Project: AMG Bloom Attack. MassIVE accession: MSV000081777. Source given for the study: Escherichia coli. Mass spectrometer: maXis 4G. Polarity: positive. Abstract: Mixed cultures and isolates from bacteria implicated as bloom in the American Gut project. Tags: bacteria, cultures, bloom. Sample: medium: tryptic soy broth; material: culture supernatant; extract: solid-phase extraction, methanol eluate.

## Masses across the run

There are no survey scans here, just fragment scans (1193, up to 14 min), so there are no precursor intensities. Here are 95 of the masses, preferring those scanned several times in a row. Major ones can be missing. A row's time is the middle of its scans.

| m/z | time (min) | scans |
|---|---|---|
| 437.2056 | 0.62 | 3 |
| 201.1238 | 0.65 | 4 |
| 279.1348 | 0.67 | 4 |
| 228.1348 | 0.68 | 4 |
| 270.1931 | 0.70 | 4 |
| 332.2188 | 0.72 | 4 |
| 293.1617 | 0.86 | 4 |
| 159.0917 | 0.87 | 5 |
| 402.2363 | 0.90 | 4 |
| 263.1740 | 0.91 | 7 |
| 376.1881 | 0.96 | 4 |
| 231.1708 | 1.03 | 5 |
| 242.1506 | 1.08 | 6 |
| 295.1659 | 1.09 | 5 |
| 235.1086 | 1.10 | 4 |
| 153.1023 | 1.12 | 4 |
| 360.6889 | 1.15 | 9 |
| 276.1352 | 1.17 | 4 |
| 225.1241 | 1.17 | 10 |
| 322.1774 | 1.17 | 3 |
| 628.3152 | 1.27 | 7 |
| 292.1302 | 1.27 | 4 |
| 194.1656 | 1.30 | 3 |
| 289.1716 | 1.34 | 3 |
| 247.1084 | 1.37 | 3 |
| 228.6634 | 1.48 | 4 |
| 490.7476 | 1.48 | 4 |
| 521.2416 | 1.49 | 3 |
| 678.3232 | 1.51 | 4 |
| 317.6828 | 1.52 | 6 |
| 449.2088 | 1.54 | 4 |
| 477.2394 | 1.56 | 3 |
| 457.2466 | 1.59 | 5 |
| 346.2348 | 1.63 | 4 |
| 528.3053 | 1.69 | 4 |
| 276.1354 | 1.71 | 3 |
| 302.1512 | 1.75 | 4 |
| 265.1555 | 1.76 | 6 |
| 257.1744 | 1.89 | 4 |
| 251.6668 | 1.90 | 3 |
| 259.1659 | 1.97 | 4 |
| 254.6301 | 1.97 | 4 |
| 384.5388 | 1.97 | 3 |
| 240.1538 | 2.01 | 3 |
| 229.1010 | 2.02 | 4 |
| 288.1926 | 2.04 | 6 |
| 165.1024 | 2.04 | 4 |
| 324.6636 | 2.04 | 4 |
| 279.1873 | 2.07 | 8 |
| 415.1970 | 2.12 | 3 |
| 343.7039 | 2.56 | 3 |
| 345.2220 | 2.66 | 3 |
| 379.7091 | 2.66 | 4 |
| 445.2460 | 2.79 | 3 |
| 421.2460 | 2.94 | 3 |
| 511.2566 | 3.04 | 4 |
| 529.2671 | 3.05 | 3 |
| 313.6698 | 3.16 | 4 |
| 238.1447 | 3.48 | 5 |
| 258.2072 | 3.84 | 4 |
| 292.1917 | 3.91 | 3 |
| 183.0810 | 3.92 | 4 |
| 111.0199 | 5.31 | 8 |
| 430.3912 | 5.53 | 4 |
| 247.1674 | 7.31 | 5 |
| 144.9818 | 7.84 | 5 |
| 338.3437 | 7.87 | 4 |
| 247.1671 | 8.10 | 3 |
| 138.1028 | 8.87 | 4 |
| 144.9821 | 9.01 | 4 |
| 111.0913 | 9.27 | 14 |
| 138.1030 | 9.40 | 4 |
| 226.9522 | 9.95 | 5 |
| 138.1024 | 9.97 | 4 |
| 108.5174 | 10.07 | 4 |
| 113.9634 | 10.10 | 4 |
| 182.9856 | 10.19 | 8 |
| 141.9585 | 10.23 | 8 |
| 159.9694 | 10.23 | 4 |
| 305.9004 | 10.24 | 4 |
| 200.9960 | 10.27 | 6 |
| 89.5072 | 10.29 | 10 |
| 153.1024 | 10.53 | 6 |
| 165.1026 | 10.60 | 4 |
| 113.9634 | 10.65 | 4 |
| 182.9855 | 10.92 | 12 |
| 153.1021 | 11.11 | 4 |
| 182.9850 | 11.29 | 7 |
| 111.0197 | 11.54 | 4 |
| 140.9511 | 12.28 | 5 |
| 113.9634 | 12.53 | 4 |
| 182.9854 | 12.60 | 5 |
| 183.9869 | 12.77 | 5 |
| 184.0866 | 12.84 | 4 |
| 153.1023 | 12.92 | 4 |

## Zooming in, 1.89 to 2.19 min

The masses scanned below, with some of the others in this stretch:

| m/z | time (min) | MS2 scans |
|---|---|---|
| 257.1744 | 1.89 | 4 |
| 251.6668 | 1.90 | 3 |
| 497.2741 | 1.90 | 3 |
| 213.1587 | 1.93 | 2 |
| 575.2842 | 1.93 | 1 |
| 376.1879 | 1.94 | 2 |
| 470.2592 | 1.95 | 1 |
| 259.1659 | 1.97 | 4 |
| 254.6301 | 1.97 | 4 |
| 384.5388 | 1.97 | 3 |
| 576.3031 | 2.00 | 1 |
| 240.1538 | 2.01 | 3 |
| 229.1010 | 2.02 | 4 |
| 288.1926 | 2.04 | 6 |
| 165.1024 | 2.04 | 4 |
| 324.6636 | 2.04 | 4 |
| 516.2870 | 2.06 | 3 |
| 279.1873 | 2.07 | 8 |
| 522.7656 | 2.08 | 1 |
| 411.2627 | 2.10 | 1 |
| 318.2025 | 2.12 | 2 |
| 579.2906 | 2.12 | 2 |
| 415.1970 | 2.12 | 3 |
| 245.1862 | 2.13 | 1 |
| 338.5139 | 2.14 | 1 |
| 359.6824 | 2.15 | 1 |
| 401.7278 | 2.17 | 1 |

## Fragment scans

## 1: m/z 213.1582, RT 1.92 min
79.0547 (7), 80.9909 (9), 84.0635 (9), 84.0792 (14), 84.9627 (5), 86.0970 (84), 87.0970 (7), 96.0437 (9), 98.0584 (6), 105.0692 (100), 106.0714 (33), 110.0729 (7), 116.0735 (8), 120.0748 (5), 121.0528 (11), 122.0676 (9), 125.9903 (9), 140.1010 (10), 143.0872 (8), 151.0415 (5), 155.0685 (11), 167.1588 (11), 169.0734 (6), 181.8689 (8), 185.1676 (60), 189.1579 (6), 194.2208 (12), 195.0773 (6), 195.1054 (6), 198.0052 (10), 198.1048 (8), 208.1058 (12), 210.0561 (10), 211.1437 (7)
The ion is C11H21N2O2+. (p = 0.95). Class: Carboxylic acids and derivatives. This scan alone may not settle the call.
Peak formulas, by exact mass:
  79.0547 C6H7+ loss of C5H14N2O2
  84.0792 C5H10N+ loss of C6H11NO2
  86.0970 C5H12N+ loss of C6H9NO2
  96.0437 C5H6NO+ loss of C6H15NO
  98.0584 C5H8NO+ loss of C6H13NO
  105.0692 C8H9+

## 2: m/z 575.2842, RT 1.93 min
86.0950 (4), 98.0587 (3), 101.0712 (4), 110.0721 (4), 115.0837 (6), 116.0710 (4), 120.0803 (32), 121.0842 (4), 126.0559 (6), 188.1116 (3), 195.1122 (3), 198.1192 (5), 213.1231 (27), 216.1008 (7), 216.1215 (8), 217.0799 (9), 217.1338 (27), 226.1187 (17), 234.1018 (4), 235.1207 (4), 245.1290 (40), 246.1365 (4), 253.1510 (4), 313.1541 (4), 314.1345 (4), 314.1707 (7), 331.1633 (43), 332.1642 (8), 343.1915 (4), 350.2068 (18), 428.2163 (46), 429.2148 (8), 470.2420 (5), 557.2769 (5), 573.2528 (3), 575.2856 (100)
Tentatively NC(=O)CCC(NC(=O)C1CCCN1C(=O)C1CCCN1C(=O)C(N)Cc1ccccc1)C(=O)NC(CO)C(=O)O or a related isomer (C27H38N6O8, [M+H]+). (p = 0.70). Class: Polypeptides. This scan alone may not settle the call.
Peak formulas, by exact mass:
  86.0950 C5H12N+
  101.0712 C4H9N2O+
  110.0721 C5H8N3+
  116.0710 C5H10NO2+
  120.0803 C8H10N+
  126.0559 C6H8NO2+
  195.1122 C10H15N2O2+
  213.1231 C10H17N2O3+
  216.1008 C13H14NO2+
  216.1215 C10H18NO4+
  217.1338 C13H17N2O+
  226.1187 C10H16N3O3+
  234.1018 C15H12N3+
  245.1290 C14H17N2O2+
  253.1510 C8H21N4O5+
  313.1541 C18H21N2O3+
  314.1345 C13H20N3O6+
  314.1707 C14H24N3O5+
  350.2068 C18H28N3O4+
  429.2148 C22H29N4O5+ loss of C5H10N2O3
  470.2420 C24H32N5O5+ loss of C3H7NO3
  557.2769 C27H37N6O7+ loss of H2O
  575.2856 precursor

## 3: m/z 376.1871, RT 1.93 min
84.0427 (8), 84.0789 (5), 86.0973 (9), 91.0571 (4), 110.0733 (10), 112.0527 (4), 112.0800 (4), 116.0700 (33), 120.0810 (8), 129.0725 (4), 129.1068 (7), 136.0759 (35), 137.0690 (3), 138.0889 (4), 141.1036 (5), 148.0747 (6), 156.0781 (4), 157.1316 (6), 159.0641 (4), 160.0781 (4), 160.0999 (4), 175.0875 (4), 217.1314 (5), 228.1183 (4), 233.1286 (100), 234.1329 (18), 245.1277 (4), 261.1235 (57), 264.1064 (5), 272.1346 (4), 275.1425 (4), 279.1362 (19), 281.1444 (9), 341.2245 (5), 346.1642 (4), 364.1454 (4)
Tentatively Pro-Tyr-Pro, O=C(NC(Cc1ccc(O)cc1)C(=O)N1CCCC1C(=O)O)C1CCCN1 or a related isomer (C19H25N3O5, [M+H]+). (p = 0.57).
Peak formulas, by exact mass:
  84.0427 C4H6NO+
  86.0973 C5H12N+
  116.0700 C5H10NO2+
  120.0810 C8H10N+
  136.0759 C8H10NO+
  141.1036 C7H13N2O+
  148.0747 C9H10NO+
  175.0875 C10H11N2O+
  217.1314 C13H17N2O+ loss of C6H9NO4
  233.1286 C13H17N2O2+ loss of C6H9NO3
  261.1235 C14H17N2O3+ loss of C5H9NO2

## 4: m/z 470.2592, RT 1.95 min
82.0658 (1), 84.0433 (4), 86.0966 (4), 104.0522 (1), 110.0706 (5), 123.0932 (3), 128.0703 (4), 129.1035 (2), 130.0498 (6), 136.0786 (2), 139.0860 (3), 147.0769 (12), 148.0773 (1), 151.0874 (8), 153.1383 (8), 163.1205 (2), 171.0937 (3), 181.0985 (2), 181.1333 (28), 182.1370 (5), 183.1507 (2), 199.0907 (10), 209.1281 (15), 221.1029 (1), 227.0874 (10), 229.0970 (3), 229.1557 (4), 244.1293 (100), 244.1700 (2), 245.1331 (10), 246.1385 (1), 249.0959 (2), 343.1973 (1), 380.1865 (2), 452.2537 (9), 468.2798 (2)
Best ion formula, uncertain: C21H36N5O7+. This ion alone may not settle the call. (p = 0.57).
Peak formulas, by exact mass:
  110.0706 C5H8N3+
  130.0498 C5H8NO3+
  147.0769 C5H11N2O3+
  151.0874 C8H11N2O+
  153.1383 C9H17N2+
  181.1333 C10H17N2O+
  209.1281 C11H17N2O2+
  244.1293 C10H18N3O4+
  452.2537 C21H34N5O6+ loss of H2O

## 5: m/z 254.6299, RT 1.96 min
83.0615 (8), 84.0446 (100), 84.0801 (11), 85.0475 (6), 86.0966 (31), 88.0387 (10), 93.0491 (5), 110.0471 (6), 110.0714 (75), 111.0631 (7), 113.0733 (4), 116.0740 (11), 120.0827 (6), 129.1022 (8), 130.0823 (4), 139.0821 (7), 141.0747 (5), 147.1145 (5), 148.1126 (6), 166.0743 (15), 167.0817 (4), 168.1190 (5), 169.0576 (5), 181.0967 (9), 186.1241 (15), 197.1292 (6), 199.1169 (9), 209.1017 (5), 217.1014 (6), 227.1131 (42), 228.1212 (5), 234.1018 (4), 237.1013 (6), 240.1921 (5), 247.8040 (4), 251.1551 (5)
Formula: undetermined. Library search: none.

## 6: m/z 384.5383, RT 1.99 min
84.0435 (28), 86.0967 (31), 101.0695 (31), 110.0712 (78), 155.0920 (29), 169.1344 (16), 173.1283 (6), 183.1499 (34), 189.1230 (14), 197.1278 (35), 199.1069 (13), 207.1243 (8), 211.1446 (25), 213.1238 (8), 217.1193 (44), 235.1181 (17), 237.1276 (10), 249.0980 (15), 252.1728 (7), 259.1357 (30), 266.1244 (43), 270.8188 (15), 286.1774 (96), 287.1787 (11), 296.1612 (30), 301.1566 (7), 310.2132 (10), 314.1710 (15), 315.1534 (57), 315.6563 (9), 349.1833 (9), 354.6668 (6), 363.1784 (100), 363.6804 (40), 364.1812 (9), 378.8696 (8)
Fragments with one fitting formula: 101.0695 C4H9N2O+, 86.0967 C5H12N+. Formula: undetermined. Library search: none.

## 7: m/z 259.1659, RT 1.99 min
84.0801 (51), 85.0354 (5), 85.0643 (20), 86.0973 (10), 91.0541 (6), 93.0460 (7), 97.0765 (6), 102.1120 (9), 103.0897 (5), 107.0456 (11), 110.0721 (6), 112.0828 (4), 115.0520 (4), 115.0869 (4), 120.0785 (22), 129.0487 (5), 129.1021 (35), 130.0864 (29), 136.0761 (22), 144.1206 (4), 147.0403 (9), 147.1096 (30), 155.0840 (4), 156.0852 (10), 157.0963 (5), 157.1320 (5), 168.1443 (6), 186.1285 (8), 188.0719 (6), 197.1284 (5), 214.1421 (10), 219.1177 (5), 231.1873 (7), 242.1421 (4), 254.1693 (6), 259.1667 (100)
Best ion formula, uncertain: C12H23N2O4+. (p = 0.90). Class: Carboxylic acids and derivatives. This scan alone may not settle the call.
Peak formulas, by exact mass:
  84.0801 C5H10N+ loss of C7H13NO4
  85.0643 C5H9O+ loss of C7H14N2O3
  86.0973 C5H12N+ loss of C7H11NO4
  91.0541 C7H7+
  93.0460 C5H5N2+
  97.0765 C5H9N2+ loss of C7H14O4
  107.0456 C2H7N2O3+ loss of C10H16O
  115.0869 C5H11N2O+ loss of C7H12O3
  129.1021 C6H13N2O+ loss of C6H10O3
  130.0864 C6H12NO2+ loss of C6H11NO2
  136.0761 C8H10NO+
  147.0403 C4H7N2O4+ loss of C8H16
  157.0963 C7H13N2O2+ loss of C5H10O2
  157.1320 C8H17N2O+ loss of C4H6O3
  197.1284 C10H17N2O2+ loss of C2H6O2
  214.1421 C11H20NO3+ loss of CH3NO
  259.1667 precursor

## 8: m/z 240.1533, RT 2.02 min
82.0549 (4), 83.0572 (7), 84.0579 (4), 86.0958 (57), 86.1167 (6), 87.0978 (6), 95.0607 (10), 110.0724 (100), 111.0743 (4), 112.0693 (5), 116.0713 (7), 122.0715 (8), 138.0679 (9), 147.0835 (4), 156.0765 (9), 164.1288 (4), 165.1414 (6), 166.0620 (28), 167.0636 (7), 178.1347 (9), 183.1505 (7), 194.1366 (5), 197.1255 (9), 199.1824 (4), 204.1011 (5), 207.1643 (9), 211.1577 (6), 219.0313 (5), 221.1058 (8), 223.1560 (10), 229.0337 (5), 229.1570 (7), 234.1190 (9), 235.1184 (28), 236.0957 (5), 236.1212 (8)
Fragments with one fitting formula: 95.0607 C5H7N2+, 86.0958 C5H12N+. Formula: undetermined. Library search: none.

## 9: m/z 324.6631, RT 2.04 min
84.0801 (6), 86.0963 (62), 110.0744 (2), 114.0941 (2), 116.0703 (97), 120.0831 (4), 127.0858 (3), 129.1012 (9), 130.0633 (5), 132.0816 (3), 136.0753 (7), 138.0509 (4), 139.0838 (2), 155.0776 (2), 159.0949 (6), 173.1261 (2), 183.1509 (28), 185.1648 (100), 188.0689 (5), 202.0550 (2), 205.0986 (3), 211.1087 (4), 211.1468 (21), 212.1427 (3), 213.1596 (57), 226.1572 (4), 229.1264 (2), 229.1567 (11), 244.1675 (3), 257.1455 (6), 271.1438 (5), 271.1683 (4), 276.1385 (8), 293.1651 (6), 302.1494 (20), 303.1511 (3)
Fragments with one fitting formula: 116.0703 C5H10NO2+, 86.0963 C5H12N+, 84.0801 C5H10N+. Formula: undetermined. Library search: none.

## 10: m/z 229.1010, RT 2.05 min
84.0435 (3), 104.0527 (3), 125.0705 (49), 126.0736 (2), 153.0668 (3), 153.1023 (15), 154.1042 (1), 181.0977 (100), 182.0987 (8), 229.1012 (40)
Tentatively cyclo(methionylpropyl), CSCCC1NC(=O)C2CCCN2C1=O or a related isomer (C10H16N2O2S, [M+H]+). (p = 0.60).
Peak formulas, by exact mass:
  125.0705 C6H9N2O+ loss of C4H8OS
  153.1023 C8H13N2O+ loss of C2H4OS
  181.0977 C9H13N2O2+ loss of CH4S
  229.1012 precursor

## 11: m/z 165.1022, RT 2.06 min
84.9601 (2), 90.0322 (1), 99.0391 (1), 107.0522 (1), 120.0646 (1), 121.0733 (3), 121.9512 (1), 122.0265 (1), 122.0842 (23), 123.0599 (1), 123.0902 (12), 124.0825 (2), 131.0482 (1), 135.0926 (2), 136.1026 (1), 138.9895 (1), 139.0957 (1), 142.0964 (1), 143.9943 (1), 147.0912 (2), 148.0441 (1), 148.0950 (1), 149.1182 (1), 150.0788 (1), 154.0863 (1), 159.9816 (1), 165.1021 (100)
Ion C9H13N2O+, likely [M+H]+ of C9H12N2O; structure open. (p = 0.90). Class: Diazines. This scan alone may not settle the call.
Peak formulas, by exact mass:
  123.0902 C7H11N2+ loss of C2H2O
  135.0926 C8H11N2+ loss of CH2O
  147.0912 C9H11N2+ loss of H2O
  165.1021 precursor

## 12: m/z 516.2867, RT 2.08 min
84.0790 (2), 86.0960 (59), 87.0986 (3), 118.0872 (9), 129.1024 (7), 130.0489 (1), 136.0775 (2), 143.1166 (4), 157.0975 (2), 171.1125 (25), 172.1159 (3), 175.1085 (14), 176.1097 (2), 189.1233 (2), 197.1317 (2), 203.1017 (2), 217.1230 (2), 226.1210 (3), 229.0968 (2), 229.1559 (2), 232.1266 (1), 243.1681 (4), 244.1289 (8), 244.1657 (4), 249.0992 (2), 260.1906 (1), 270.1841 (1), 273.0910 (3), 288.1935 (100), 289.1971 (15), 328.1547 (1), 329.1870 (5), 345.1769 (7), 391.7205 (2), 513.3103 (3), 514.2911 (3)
Fragments with one fitting formula: 118.0872 C5H12NO2+, 86.0960 C5H12N+. Formula: undetermined. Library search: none.

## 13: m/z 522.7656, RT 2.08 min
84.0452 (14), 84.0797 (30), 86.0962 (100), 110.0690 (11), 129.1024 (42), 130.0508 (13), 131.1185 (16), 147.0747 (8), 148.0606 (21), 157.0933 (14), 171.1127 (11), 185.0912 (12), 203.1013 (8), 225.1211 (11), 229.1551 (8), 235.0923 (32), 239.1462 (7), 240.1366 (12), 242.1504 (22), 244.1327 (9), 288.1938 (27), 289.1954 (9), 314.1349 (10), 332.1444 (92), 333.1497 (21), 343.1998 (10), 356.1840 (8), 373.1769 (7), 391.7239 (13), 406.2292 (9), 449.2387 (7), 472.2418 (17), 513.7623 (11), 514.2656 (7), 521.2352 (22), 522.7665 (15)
Fragments with one fitting formula: 147.0747 C5H11N2O3+, 86.0962 C5H12N+, 84.0797 C5H10N+, 84.0452 C4H6NO+. Formula: undetermined. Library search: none.

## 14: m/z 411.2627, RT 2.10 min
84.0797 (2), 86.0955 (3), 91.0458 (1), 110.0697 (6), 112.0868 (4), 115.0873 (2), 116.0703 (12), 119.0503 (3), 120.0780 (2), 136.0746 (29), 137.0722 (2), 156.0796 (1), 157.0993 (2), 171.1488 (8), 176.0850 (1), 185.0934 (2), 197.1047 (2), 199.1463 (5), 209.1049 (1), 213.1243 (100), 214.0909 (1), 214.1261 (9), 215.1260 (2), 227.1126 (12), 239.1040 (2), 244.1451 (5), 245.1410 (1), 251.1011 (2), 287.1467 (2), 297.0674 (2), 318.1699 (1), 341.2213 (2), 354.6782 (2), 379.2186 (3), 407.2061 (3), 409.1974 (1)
Tentatively CC(C)C(N)C(=O)NC(C(=O)N1CCCC1C(=O)N1CCCC1C(=O)O)C(C)C or a related isomer (C20H34N4O5, [M+H]+). (p = 0.61). Class: Polypeptides.
Peak formulas, by exact mass:
  110.0697 C5H8N3+
  116.0703 C5H10NO2+
  136.0746 C8H10NO+
  171.1488 C9H19N2O+
  199.1463 C15H19+
  213.1243 C10H17N2O3+ loss of C10H18N2O2
  227.1126 C9H15N4O3+ loss of C11H20O2

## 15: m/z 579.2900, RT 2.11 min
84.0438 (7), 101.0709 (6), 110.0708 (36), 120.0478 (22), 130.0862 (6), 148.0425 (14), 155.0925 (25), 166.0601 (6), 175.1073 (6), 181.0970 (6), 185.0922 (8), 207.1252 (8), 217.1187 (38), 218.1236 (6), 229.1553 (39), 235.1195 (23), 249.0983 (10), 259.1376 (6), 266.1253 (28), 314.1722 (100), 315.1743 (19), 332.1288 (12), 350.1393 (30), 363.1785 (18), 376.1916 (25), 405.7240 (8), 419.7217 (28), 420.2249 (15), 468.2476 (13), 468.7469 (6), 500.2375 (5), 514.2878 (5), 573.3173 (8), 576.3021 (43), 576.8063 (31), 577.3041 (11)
Ion C25H39N8O8+, likely [M+H]+ of C25H38N8O8; structure open. (p = 0.75).
Peak formulas, by exact mass:
  84.0438 C4H6NO+
  101.0709 C4H9N2O+
  110.0708 C5H8N3+
  130.0862 C6H12NO2+
  155.0925 C6H11N4O+
  166.0601 C7H8N3O2+
  175.1073 C7H15N2O3+
  181.0970 C9H13N2O2+
  185.0922 C8H13N2O3+
  229.1553 C11H21N2O3+
  332.1288 C10H18N7O6+
  350.1393 C10H20N7O7+
  420.2249 C20H30N5O5+ loss of C5H9N3O3

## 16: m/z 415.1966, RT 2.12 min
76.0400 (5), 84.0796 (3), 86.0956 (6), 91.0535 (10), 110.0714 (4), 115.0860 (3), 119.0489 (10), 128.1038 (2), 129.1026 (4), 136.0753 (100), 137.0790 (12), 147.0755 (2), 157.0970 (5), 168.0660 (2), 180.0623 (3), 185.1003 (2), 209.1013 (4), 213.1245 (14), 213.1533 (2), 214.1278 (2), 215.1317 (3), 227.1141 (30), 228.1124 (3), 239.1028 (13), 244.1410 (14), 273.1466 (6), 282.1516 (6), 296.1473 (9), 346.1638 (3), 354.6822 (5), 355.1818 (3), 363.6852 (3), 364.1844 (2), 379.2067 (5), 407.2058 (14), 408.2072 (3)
Best ion formula, uncertain: C19H28N4NaO5+. This ion alone may not settle the call. (p = 0.55).
Peak formulas, by exact mass:
  76.0400 C2H6NO2+
  86.0956 C5H12N+
  91.0535 C7H7+
  110.0714 C5H8N3+
  119.0489 C8H7O+
  129.1026 C6H13N2O+
  136.0753 C8H10NO+
  244.1410 C12H19N3NaO+ loss of C7H9NO4

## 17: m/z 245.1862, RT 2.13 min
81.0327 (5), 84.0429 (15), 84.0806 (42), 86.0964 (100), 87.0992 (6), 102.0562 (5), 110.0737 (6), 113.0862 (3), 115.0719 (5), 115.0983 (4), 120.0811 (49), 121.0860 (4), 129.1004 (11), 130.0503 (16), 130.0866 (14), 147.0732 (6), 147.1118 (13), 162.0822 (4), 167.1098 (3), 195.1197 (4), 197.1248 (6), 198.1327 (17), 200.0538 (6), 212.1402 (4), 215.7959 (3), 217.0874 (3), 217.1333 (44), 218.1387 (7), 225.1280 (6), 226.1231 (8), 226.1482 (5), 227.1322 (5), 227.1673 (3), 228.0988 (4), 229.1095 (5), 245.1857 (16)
Ion C12H25N2O3+, likely [M+H]+ of C12H24N2O3; structure open. (p = 0.72). Class: Carboxylic acids and derivatives.
Peak formulas, by exact mass:
  81.0327 C5H5O+
  84.0429 C4H6NO+ loss of C8H19NO2
  84.0806 C5H10N+ loss of C7H15NO3
  86.0964 C5H12N+ loss of C7H13NO3
  102.0562 C4H8NO2+ loss of C8H17NO
  120.0811 C8H10N+
  129.1004 C6H13N2O+ loss of C6H12O2
  130.0503 C5H8NO3+ loss of C7H17N
  130.0866 C6H12NO2+ loss of C6H13NO
  147.1118 C6H15N2O2+ loss of C6H10O
  245.1857 precursor

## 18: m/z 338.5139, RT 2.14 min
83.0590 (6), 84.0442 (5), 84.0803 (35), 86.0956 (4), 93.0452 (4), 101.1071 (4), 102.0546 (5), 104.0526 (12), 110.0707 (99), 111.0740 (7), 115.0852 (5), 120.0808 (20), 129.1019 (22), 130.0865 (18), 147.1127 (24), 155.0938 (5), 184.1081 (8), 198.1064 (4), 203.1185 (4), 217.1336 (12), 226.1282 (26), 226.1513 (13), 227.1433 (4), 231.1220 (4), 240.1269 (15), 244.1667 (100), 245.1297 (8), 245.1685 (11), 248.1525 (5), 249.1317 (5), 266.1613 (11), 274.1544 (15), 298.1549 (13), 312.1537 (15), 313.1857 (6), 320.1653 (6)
Fragments with one fitting formula: 120.0808 C8H10N+, 102.0546 C4H8NO2+, 84.0803 C5H10N+. Formula: undetermined. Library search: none.

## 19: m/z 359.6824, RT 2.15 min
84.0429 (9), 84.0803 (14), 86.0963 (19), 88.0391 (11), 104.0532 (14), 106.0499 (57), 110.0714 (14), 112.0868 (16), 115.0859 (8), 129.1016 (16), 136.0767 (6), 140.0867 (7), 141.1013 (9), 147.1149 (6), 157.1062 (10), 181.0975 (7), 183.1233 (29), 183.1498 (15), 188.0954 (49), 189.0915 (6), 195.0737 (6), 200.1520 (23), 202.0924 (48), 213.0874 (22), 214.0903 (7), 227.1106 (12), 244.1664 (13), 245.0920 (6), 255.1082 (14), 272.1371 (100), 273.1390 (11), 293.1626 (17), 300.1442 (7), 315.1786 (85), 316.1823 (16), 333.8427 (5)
Fragments with one fitting formula: 115.0859 C5H11N2O+, 88.0391 C3H6NO2+, 86.0963 C5H12N+, 84.0803 C5H10N+. Formula: undetermined. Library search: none.

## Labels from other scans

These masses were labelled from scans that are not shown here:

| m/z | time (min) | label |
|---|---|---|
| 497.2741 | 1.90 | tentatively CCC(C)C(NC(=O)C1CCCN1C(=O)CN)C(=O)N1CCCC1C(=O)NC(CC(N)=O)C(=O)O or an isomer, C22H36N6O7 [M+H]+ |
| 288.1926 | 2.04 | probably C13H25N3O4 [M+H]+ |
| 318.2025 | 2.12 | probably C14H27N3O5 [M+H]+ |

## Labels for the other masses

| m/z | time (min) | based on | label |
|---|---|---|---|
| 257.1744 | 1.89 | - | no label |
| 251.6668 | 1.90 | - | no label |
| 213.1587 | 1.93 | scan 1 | probably C11H21N2O2+ |
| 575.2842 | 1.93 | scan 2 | tentatively NC(=O)CCC(NC(=O)C1CCCN1C(=O)C1CCCN1C(=O)C(N)Cc1ccccc1)C(=O)NC(CO)C(=O)O or an isomer, C27H38N6O8 [M+H]+ |
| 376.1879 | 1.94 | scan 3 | tentatively Pro-Tyr-Pro or an isomer, C19H25N3O5 [M+H]+ |
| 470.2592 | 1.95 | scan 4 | tentatively C21H36N5O7+ |
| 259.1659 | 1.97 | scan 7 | tentatively C12H23N2O4+ |
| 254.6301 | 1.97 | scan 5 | no label |
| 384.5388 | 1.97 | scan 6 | no label |
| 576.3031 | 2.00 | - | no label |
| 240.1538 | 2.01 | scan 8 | no label |
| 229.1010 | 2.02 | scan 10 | tentatively cyclo(methionylpropyl) or an isomer, C10H16N2O2S [M+H]+ |
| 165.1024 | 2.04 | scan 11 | probably C9H12N2O [M+H]+ |
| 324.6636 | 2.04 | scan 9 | no label |
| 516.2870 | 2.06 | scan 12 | no label |
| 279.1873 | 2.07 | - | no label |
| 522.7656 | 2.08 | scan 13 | no label |
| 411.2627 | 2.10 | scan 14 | tentatively CC(C)C(N)C(=O)NC(C(=O)N1CCCC1C(=O)N1CCCC1C(=O)O)C(C)C or an isomer, C20H34N4O5 [M+H]+ |
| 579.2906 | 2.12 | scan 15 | probably C25H38N8O8 [M+H]+ |
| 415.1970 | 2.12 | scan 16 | tentatively C19H28N4NaO5+ |
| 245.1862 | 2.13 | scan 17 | probably C12H24N2O3 [M+H]+ |
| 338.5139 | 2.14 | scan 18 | no label |
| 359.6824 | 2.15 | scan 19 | no label |
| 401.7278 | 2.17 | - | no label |